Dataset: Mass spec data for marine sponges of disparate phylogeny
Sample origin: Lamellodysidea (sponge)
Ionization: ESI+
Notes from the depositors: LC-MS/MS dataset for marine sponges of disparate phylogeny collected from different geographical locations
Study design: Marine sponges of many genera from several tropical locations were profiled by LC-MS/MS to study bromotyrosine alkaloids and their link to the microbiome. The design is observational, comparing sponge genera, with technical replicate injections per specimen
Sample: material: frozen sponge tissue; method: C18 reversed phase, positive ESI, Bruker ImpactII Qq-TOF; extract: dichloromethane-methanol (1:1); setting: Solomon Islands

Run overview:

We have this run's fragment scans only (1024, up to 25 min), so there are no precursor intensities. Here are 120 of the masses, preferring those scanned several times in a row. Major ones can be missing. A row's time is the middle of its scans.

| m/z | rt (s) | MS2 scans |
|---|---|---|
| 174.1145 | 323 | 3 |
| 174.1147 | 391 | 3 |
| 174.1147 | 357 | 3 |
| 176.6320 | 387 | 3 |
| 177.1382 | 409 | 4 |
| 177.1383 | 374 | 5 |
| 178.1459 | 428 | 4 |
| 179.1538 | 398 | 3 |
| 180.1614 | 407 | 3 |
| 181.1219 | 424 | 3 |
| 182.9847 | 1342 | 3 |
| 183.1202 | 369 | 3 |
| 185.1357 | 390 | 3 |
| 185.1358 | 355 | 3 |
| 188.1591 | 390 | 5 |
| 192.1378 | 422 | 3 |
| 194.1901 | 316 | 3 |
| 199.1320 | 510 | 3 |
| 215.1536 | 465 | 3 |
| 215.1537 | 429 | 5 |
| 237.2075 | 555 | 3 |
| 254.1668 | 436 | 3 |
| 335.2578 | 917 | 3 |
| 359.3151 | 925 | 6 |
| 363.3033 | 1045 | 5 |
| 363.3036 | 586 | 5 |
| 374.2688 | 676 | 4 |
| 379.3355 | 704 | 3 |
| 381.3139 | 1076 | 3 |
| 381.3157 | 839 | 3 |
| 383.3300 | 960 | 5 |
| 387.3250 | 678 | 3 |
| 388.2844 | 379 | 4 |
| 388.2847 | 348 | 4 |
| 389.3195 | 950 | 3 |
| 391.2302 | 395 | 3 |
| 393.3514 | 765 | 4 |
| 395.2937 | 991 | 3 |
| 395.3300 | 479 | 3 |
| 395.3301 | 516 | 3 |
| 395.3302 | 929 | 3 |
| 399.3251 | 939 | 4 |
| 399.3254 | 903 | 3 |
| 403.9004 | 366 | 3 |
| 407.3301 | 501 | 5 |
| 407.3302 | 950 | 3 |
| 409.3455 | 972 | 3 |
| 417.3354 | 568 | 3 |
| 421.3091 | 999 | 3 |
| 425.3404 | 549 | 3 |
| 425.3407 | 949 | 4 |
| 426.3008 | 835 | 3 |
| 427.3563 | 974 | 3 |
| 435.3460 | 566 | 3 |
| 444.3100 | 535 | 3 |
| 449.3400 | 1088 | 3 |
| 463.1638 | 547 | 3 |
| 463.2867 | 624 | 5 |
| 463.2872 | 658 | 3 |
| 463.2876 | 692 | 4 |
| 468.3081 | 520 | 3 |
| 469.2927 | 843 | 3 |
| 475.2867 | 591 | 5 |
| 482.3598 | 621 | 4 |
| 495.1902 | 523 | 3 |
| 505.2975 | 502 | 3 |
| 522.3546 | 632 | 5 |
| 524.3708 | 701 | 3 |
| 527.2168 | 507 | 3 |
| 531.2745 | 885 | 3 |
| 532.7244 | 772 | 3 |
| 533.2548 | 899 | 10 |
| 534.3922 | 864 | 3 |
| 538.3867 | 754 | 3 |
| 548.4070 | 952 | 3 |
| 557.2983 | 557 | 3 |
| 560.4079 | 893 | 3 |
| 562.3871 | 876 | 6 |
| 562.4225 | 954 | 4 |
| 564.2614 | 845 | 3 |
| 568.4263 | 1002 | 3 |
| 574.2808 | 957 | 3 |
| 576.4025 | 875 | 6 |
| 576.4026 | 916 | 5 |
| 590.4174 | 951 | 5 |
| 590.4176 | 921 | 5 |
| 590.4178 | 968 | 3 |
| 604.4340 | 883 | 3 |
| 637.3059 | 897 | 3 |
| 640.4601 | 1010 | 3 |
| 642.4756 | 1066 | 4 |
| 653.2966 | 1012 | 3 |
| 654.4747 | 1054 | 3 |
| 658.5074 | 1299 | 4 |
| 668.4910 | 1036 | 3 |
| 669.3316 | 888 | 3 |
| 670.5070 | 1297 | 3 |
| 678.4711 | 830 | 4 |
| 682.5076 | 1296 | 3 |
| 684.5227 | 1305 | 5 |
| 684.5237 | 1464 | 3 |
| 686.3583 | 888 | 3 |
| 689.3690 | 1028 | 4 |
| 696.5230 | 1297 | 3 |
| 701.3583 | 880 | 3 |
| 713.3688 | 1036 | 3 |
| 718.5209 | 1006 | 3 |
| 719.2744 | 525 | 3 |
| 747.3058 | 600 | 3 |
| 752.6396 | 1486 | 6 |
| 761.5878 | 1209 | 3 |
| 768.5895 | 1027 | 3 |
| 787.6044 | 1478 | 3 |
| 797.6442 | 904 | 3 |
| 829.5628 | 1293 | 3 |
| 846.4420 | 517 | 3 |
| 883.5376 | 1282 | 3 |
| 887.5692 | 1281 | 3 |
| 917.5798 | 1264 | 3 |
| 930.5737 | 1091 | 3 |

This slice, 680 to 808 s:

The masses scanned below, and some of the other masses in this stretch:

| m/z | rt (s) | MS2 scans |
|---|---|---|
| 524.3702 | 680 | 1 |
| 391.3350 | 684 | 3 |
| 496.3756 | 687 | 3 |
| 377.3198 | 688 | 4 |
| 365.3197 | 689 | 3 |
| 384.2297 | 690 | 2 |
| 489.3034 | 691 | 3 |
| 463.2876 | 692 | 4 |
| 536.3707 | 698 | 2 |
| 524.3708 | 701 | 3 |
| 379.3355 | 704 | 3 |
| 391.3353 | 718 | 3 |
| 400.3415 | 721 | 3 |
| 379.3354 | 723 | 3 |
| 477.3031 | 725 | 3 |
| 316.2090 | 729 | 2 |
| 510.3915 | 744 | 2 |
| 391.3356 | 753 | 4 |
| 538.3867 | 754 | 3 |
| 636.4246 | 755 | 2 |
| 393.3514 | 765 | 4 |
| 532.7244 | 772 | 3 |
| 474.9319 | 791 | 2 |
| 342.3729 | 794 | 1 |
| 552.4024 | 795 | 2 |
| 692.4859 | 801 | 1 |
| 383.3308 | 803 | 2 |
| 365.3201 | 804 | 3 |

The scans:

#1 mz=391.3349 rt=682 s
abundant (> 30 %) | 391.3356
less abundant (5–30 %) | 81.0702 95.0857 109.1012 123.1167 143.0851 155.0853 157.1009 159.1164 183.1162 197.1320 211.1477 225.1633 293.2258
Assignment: Ion formula probably C29H43+. Likely class: Steroids and steroid derivatives.
Assigned peaks:
- 81.0702 = C6H9+
- 95.0857 = C7H11+
- 109.1012 = C8H13+
- 123.1167 = C9H15+
- 143.0851 = C11H11+
- 155.0853 = C12H11+
- 157.1009 = C12H13+
- 159.1164 = C12H15+
- 183.1162 = C14H15+
- 197.1320 = C15H17+
- 211.1477 = C16H19+
- 225.1633 = C17H21+
- 293.2258 = C22H29+ (C7H14 lost)
- 391.3356 = C29H43+ precursor

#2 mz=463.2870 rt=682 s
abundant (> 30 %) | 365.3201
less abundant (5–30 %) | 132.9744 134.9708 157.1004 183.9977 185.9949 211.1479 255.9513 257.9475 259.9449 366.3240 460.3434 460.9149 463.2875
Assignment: Ion formula probably C27H43O4S+. Likely class: Steroids and steroid derivatives.
Assigned peaks:
- 157.1004 = C12H13+
- 211.1479 = C16H19+
- 365.3201 = C27H41+ (H2O4S lost)
- 463.2875 = C27H43O4S+ precursor

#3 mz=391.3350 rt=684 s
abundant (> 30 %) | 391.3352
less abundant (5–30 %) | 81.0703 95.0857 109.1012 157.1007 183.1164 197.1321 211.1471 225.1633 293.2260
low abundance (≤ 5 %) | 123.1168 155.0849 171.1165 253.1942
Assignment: Ion formula probably C29H43+.
Assigned peaks:
- 81.0703 = C6H9+
- 95.0857 = C7H11+
- 109.1012 = C8H13+
- 123.1168 = C9H15+
- 155.0849 = C12H11+
- 157.1007 = C12H13+
- 171.1165 = C13H15+
- 183.1164 = C14H15+
- 197.1321 = C15H17+
- 211.1471 = C16H19+
- 225.1633 = C17H21+
- 253.1942 = C19H25+
- 293.2260 = C22H29+ (C7H14 lost)
- 391.3352 = C29H43+ precursor

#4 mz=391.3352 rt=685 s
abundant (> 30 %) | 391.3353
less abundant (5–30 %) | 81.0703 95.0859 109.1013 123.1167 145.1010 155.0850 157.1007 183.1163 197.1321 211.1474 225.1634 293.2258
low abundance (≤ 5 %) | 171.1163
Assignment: Ion formula probably C29H43+. Likely class: Steroids and steroid derivatives.
Assigned peaks:
- 81.0703 = C6H9+
- 95.0859 = C7H11+
- 109.1013 = C8H13+
- 123.1167 = C9H15+
- 145.1010 = C11H13+
- 155.0850 = C12H11+
- 157.1007 = C12H13+
- 171.1163 = C13H15+
- 183.1163 = C14H15+
- 197.1321 = C15H17+
- 211.1474 = C16H19+
- 225.1634 = C17H21+
- 293.2258 = C22H29+ (C7H14 lost)
- 391.3353 = C29H43+ precursor

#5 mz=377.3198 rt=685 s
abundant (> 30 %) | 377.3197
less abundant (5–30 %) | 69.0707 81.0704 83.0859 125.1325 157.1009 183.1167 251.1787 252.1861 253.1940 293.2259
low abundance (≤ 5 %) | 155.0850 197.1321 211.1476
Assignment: Composition C28H41+; not identified further. Likely class: Steroids and steroid derivatives.
Assigned peaks:
- 69.0707 = C5H9+
- 81.0704 = C6H9+
- 83.0859 = C6H11+
- 125.1325 = C9H17+
- 155.0850 = C12H11+
- 157.1009 = C12H13+
- 183.1167 = C14H15+
- 197.1321 = C15H17+
- 211.1476 = C16H19+
- 251.1787 = C19H23+
- 252.1861 = C19H24+•
- 253.1940 = C19H25+
- 293.2259 = C22H29+ (C6H12 lost)
- 377.3197 = C28H41+ precursor

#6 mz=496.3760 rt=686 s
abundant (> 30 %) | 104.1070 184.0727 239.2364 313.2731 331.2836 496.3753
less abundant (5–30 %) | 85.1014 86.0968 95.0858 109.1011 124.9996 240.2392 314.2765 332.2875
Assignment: Tentatively the lipid LPC O-17:0 (C25H54NO6P, [M+H]+).
Assigned peaks:
- 85.1014 = C6H13+
- 86.0968 = C5H12N+
- 95.0858 = C7H11+
- 104.1070 = C5H14NO+
- 109.1011 = C8H13+
- 124.9996 = C2H6O4P+
- 184.0727 = C5H15NO4P+
- 239.2364 = C16H31O+
- 313.2731 = C19H37O3+
- 496.3753 = C25H55NO6P+ precursor

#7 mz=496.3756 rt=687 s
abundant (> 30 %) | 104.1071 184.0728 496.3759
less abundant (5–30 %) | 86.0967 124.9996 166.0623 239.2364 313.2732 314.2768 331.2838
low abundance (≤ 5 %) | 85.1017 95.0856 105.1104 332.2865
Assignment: Likely the lipid LPC O-17:0 (C25H54NO6P, [M+H]+).
Assigned peaks:
- 85.1017 = C6H13+
- 86.0967 = C5H12N+
- 95.0856 = C7H11+
- 104.1071 = C5H14NO+
- 124.9996 = C2H6O4P+
- 166.0623 = C5H13NO3P+
- 184.0728 = C5H15NO4P+
- 239.2364 = C16H31O+
- 313.2732 = C19H37O3+
- 496.3759 = C25H55NO6P+ precursor

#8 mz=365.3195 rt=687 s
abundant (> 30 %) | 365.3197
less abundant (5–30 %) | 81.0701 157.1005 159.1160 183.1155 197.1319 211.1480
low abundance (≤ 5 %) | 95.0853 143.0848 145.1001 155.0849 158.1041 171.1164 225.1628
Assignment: Ion C27H41+, likely [M+H-2H2O]+ of C27H44O2; structure open. Likely class: Steroids and steroid derivatives.
Assigned peaks:
- 81.0701 = C6H9+
- 95.0853 = C7H11+
- 143.0848 = C11H11+
- 145.1001 = C11H13+
- 155.0849 = C12H11+
- 157.1005 = C12H13+
- 159.1160 = C12H15+
- 171.1164 = C13H15+
- 197.1319 = C15H17+
- 211.1480 = C16H19+
- 225.1628 = C17H21+
- 365.3197 = C27H41+ precursor

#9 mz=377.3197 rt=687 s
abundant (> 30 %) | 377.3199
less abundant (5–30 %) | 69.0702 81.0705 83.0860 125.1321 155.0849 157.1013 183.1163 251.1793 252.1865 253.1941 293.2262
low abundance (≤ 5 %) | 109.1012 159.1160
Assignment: Composition C28H41+; not identified further. Likely class: Steroids and steroid derivatives.
Assigned peaks:
- 69.0702 = C5H9+
- 81.0705 = C6H9+
- 83.0860 = C6H11+
- 109.1012 = C8H13+
- 125.1321 = C9H17+
- 155.0849 = C12H11+
- 157.1013 = C12H13+
- 159.1160 = C12H15+
- 183.1163 = C14H15+
- 251.1793 = C19H23+
- 252.1865 = C19H24+•
- 253.1941 = C19H25+
- 293.2262 = C22H29+ (C6H12 lost)
- 377.3199 = C28H41+ precursor

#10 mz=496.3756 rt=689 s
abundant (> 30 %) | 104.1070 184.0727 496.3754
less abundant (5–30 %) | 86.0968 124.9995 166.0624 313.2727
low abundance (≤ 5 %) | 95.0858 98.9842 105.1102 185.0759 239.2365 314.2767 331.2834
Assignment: Likely the lipid LPC O-17:0 (C25H54NO6P, [M+H]+).
Assigned peaks:
- 86.0968 = C5H12N+
- 104.1070 = C5H14NO+
- 124.9995 = C2H6O4P+
- 166.0624 = C5H13NO3P+
- 184.0727 = C5H15NO4P+
- 239.2365 = C16H31O+
- 313.2727 = C19H37O3+
- 496.3754 = C25H55NO6P+ precursor

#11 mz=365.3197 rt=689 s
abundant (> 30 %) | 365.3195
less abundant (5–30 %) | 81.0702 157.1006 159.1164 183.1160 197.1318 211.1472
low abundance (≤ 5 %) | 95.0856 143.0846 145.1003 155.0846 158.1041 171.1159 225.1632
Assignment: Composition C27H41+; not identified further. Likely class: Steroids and steroid derivatives.
Assigned peaks:
- 81.0702 = C6H9+
- 95.0856 = C7H11+
- 143.0846 = C11H11+
- 145.1003 = C11H13+
- 155.0846 = C12H11+
- 157.1006 = C12H13+
- 159.1164 = C12H15+
- 171.1159 = C13H15+
- 183.1160 = C14H15+
- 197.1318 = C15H17+
- 211.1472 = C16H19+
- 225.1632 = C17H21+
- 365.3195 = C27H41+ precursor

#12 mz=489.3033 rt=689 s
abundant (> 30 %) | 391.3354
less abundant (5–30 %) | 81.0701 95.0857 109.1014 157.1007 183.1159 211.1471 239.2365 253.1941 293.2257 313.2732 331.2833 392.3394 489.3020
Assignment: Candidate ion formulas, none certain: C29H45O4S+ 0.37. Losses from the precursor: C6H8O6 to 313.2732. Low-mass fragments fit 157.1007 C12H13+, 109.1014 C8H13+, 95.0857 C7H11+, 81.0701 C6H9+.

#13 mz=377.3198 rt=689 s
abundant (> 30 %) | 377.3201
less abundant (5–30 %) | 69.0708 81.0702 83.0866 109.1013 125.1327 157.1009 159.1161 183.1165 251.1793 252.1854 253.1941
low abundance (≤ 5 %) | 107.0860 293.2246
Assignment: Composition C28H41+; not identified further. Likely class: Steroids and steroid derivatives.
Assigned peaks:
- 69.0708 = C5H9+
- 81.0702 = C6H9+
- 107.0860 = C8H11+
- 109.1013 = C8H13+
- 125.1327 = C9H17+
- 157.1009 = C12H13+
- 159.1161 = C12H15+
- 183.1165 = C14H15+
- 251.1793 = C19H23+
- 253.1941 = C19H25+
- 293.2246 = C22H29+ (C6H12 lost)
- 377.3201 = C28H41+ precursor

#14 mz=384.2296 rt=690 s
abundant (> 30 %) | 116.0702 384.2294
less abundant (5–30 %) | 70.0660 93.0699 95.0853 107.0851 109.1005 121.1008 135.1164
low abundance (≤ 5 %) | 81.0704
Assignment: Candidate ion formulas, none certain: C20H35NO4P+ 0.25. Low-mass fragments fit 135.1164 C10H15+, 121.1008 C9H13+, 116.0702 C5H10NO2+, 109.1005 C8H13+, 107.0851 C8H11+, 95.0853 C7H11+, 93.0699 C7H9+, 81.0704 C6H9+.

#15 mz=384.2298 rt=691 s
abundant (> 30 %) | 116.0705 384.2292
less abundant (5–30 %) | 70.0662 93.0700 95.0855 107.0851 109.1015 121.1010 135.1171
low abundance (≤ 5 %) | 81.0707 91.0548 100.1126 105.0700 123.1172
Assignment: Candidate ion formulas, none certain: C20H35NO4P+ 0.28. Low-mass fragments fit 135.1171 C10H15+, 123.1172 C9H15+, 121.1010 C9H13+, 116.0705 C5H10NO2+, 109.1015 C8H13+, 107.0851 C8H11+, 105.0700 C8H9+, 100.1126 C6H14N+, 95.0855 C7H11+, 93.0700 C7H9+, 91.0548 C7H7+, 81.0707 C6H9+.

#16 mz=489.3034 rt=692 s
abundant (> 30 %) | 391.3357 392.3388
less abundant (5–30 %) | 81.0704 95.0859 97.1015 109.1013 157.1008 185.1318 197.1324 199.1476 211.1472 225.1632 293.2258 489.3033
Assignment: Low-mass fragments fit 157.1008 C12H13+, 109.1013 C8H13+, 97.1015 C7H13+, 95.0859 C7H11+, 81.0704 C6H9+.

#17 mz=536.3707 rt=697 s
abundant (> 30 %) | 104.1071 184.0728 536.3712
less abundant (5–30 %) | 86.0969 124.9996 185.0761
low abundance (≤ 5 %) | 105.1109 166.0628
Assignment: lysophosphatidylcholine; LPC 19:1; C27H54NO7P; [M+H]+.
Assigned peaks:
- 86.0969 = C5H12N+
- 104.1071 = C5H14NO+
- 124.9996 = C2H6O4P+
- 184.0728 = C5H15NO4P+
- 536.3712 = C27H55NO7P+ precursor

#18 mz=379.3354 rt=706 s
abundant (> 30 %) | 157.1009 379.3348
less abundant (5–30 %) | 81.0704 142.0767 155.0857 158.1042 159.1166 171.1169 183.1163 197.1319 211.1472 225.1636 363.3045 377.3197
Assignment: Ion C28H43+, likely [M+H-2H2O]+ of C28H46O2; structure open. Likely class: Steroids and steroid derivatives.
Assigned peaks:
- 81.0704 = C6H9+
- 142.0767 = C11H10+•
- 155.0857 = C12H11+
- 157.1009 = C12H13+
- 159.1166 = C12H15+
- 171.1169 = C13H15+
- 183.1163 = C14H15+
- 197.1319 = C15H17+
- 211.1472 = C16H19+
- 225.1636 = C17H21+
- 363.3045 = C27H39+ (CH4 lost)
- 379.3348 = C28H43+ precursor

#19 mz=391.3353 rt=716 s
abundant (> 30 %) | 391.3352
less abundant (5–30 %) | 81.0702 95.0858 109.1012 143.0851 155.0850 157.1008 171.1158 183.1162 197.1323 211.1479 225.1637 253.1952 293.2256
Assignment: Ion formula probably C29H43+.
Assigned peaks:
- 81.0702 = C6H9+
- 95.0858 = C7H11+
- 109.1012 = C8H13+
- 143.0851 = C11H11+
- 155.0850 = C12H11+
- 157.1008 = C12H13+
- 171.1158 = C13H15+
- 183.1162 = C14H15+
- 197.1323 = C15H17+
- 211.1479 = C16H19+
- 225.1637 = C17H21+
- 253.1952 = C19H25+
- 293.2256 = C22H29+ (C7H14 lost)
- 391.3352 = C29H43+ precursor

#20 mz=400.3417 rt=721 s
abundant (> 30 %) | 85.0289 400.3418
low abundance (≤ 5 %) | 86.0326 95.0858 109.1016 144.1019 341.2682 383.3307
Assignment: Fragments are those of a acylcarnitine. Mass fits CAR 16:0, C23H45NO4, as [M+H]+. The spectrum gives chain length, not branching or attachment site.
Assigned peaks:
- 85.0289 = C4H5O2+
- 95.0858 = C7H11+
- 109.1016 = C8H13+
- 144.1019 = C7H14NO2+
- 341.2682 = C20H37O4+ (C3H9N lost)
- 400.3418 = C23H46NO4+ precursor

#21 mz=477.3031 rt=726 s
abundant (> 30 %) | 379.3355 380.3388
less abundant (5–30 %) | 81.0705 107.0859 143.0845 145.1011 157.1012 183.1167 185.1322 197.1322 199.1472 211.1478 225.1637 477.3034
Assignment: Low-mass fragments fit 157.1012 C12H13+, 145.1011 C11H13+, 143.0845 C11H11+, 107.0859 C8H11+, 81.0705 C6H9+.

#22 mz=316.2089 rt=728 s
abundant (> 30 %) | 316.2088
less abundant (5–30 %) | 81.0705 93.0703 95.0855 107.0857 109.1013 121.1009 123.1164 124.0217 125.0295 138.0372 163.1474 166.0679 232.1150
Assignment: Ion formula probably C20H30NS+.
Assigned peaks:
- 81.0705 = C6H9+
- 93.0703 = C7H9+
- 95.0855 = C7H11+
- 107.0857 = C8H11+
- 109.1013 = C8H13+
- 121.1009 = C9H13+
- 123.1164 = C9H15+
- 124.0217 = C6H6NS+
- 125.0295 = C6H7NS+•
- 138.0372 = C7H8NS+
- 163.1474 = C12H19+
- 166.0679 = C9H12NS+
- 232.1150 = C14H18NS+ (C6H12 lost)
- 316.2088 = C20H30NS+ precursor

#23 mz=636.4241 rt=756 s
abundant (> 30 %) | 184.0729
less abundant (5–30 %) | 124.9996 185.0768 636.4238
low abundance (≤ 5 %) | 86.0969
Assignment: Ion C32H63NO9P+, likely [M+H]+ of C32H62NO9P; structure open. Likely class: Glycerophospholipids.
Assigned peaks:
- 124.9996 = C2H6O4P+
- 184.0729 = C5H15NO4P+
- 636.4238 = C32H63NO9P+ precursor

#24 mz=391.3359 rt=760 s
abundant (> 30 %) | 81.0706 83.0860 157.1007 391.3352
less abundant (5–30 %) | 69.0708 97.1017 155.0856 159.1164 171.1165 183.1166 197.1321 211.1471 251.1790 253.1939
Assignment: Ion formula probably C29H43+.
Assigned peaks:
- 81.0706 = C6H9+
- 83.0860 = C6H11+
- 97.1017 = C7H13+
- 155.0856 = C12H11+
- 157.1007 = C12H13+
- 159.1164 = C12H15+
- 171.1165 = C13H15+
- 183.1166 = C14H15+
- 197.1321 = C15H17+
- 211.1471 = C16H19+
- 251.1790 = C19H23+
- 253.1939 = C19H25+
- 391.3352 = C29H43+ precursor

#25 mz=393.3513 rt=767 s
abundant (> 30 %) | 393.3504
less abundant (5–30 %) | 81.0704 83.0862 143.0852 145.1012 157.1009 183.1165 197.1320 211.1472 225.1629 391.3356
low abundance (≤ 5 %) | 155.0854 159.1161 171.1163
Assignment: Composition C29H45+; not identified further. Likely class: Steroids and steroid derivatives.
Assigned peaks:
- 81.0704 = C6H9+
- 83.0862 = C6H11+
- 143.0852 = C11H11+
- 145.1012 = C11H13+
- 155.0854 = C12H11+
- 157.1009 = C12H13+
- 159.1161 = C12H15+
- 171.1163 = C13H15+
- 183.1165 = C14H15+
- 197.1320 = C15H17+
- 211.1472 = C16H19+
- 225.1629 = C17H21+
- 393.3504 = C29H45+ precursor

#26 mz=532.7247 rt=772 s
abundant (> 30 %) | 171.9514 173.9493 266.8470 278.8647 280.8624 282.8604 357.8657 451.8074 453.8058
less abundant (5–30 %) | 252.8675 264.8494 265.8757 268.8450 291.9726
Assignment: Reads as inorganic or metal-containing ion.

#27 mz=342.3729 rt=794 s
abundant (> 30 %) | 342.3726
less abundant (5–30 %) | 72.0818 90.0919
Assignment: Composition C22H48NO+; not identified further. Likely class: Organonitrogen compounds.
Ranked candidates for C22H48NO [M]+:
- 2-hydroxyethyl-dimethyl-octadecylazanium, CCCCCCCCCCCCCCCCCC[N+](C)(C)CCO, p=0.22
- something else, p=0.78
Assigned peaks:
- 90.0919 = C4H12NO+
- 342.3726 = C22H48NO+ precursor

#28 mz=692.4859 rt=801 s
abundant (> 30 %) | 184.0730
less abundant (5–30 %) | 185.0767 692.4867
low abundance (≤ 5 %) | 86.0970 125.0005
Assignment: Composition C36H71NO9P+; not identified further. Likely class: Glycerophospholipids.
Assigned peaks:
- 184.0730 = C5H15NO4P+
- 692.4867 = C36H71NO9P+ precursor

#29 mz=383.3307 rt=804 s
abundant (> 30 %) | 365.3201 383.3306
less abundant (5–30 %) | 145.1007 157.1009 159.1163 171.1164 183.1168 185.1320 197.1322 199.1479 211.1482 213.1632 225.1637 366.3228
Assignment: Composition C27H43O+; not identified further. Likely class: Steroids and steroid derivatives.
Ranked candidates:
- CC(C)CCCC(C)C1CC=C2C3=C(CCC21C)C1(C)CCC(O)CC1=CC3 as [M+H]+, p=0.08
- CC(C)CCCC(C)C1CCC2C3C(O)C=C4CC(O)CCC4(C)C3CC(O)C12C as [M+H-2H2O]+, p=0.06
- something else, p=0.86
Assigned peaks:
- 145.1007 = C11H13+
- 157.1009 = C12H13+
- 159.1163 = C12H15+
- 171.1164 = C13H15+
- 183.1168 = C14H15+
- 185.1320 = C14H17+
- 197.1322 = C15H17+
- 199.1479 = C15H19+
- 211.1482 = C16H19+
- 213.1632 = C16H21+
- 225.1637 = C17H21+
- 365.3201 = C27H41+ (H2O lost)
- 383.3306 = C27H43O+ precursor

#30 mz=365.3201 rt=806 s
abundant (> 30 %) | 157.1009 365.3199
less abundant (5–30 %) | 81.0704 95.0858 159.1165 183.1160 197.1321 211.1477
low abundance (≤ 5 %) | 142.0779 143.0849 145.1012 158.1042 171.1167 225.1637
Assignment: Ion C27H41+, likely [M+H-2H2O]+ of C27H44O2; structure open.
Assigned peaks:
- 81.0704 = C6H9+
- 95.0858 = C7H11+
- 142.0779 = C11H10+•
- 143.0849 = C11H11+
- 145.1012 = C11H13+
- 157.1009 = C12H13+
- 159.1165 = C12H15+
- 171.1167 = C13H15+
- 183.1160 = C14H15+
- 197.1321 = C15H17+
- 211.1477 = C16H19+
- 225.1637 = C17H21+
- 365.3199 = C27H41+ precursor

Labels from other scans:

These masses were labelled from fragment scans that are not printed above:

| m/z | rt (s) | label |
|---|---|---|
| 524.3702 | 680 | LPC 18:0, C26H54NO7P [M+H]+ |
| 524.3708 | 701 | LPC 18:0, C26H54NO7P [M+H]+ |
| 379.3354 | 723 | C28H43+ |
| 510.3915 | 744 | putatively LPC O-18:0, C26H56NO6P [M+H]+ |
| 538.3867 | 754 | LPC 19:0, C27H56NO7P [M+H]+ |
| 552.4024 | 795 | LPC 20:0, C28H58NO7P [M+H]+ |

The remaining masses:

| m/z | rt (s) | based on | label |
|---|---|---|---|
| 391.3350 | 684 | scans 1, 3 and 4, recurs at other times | tentatively C29H43+ (perhaps background, or a peak's tail) |
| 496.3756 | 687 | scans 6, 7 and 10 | likely LPC O-17:0, C25H54NO6P [M+H]+ |
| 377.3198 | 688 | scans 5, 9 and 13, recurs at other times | C28H41+ (perhaps background, or a peak's tail) |
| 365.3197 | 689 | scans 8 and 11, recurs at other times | probably C27H44O2 [M+H-2H2O]+ (perhaps background, or a peak's tail) |
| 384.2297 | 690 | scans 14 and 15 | unassigned |
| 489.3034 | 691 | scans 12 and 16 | unassigned |
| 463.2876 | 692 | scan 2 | tentatively C27H43O4S+ |
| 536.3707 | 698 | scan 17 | LPC 19:1, C27H54NO7P [M+H]+ |
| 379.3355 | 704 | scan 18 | probably C28H46O2 [M+H-2H2O]+ |
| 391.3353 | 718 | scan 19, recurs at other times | tentatively C29H43+ (perhaps background, or a peak's tail) |
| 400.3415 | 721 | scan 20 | CAR 16:0, C23H45NO4 [M+H]+ |
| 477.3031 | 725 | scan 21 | unassigned |
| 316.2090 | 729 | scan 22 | tentatively C20H30NS+ |
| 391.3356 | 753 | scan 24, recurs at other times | tentatively C29H43+ (perhaps background, or a peak's tail) |
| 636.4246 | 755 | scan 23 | probably C32H62NO9P [M+H]+ |
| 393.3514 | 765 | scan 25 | C29H45+ |
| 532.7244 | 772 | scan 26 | probably an inorganic or metal-containing ion |
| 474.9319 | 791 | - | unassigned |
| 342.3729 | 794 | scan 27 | C22H48NO+ |
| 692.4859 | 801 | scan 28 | C36H71NO9P+ |
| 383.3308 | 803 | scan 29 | C27H43O+ |
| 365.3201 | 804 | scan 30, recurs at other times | probably C27H44O2 [M+H-2H2O]+ (perhaps background, or a peak's tail) |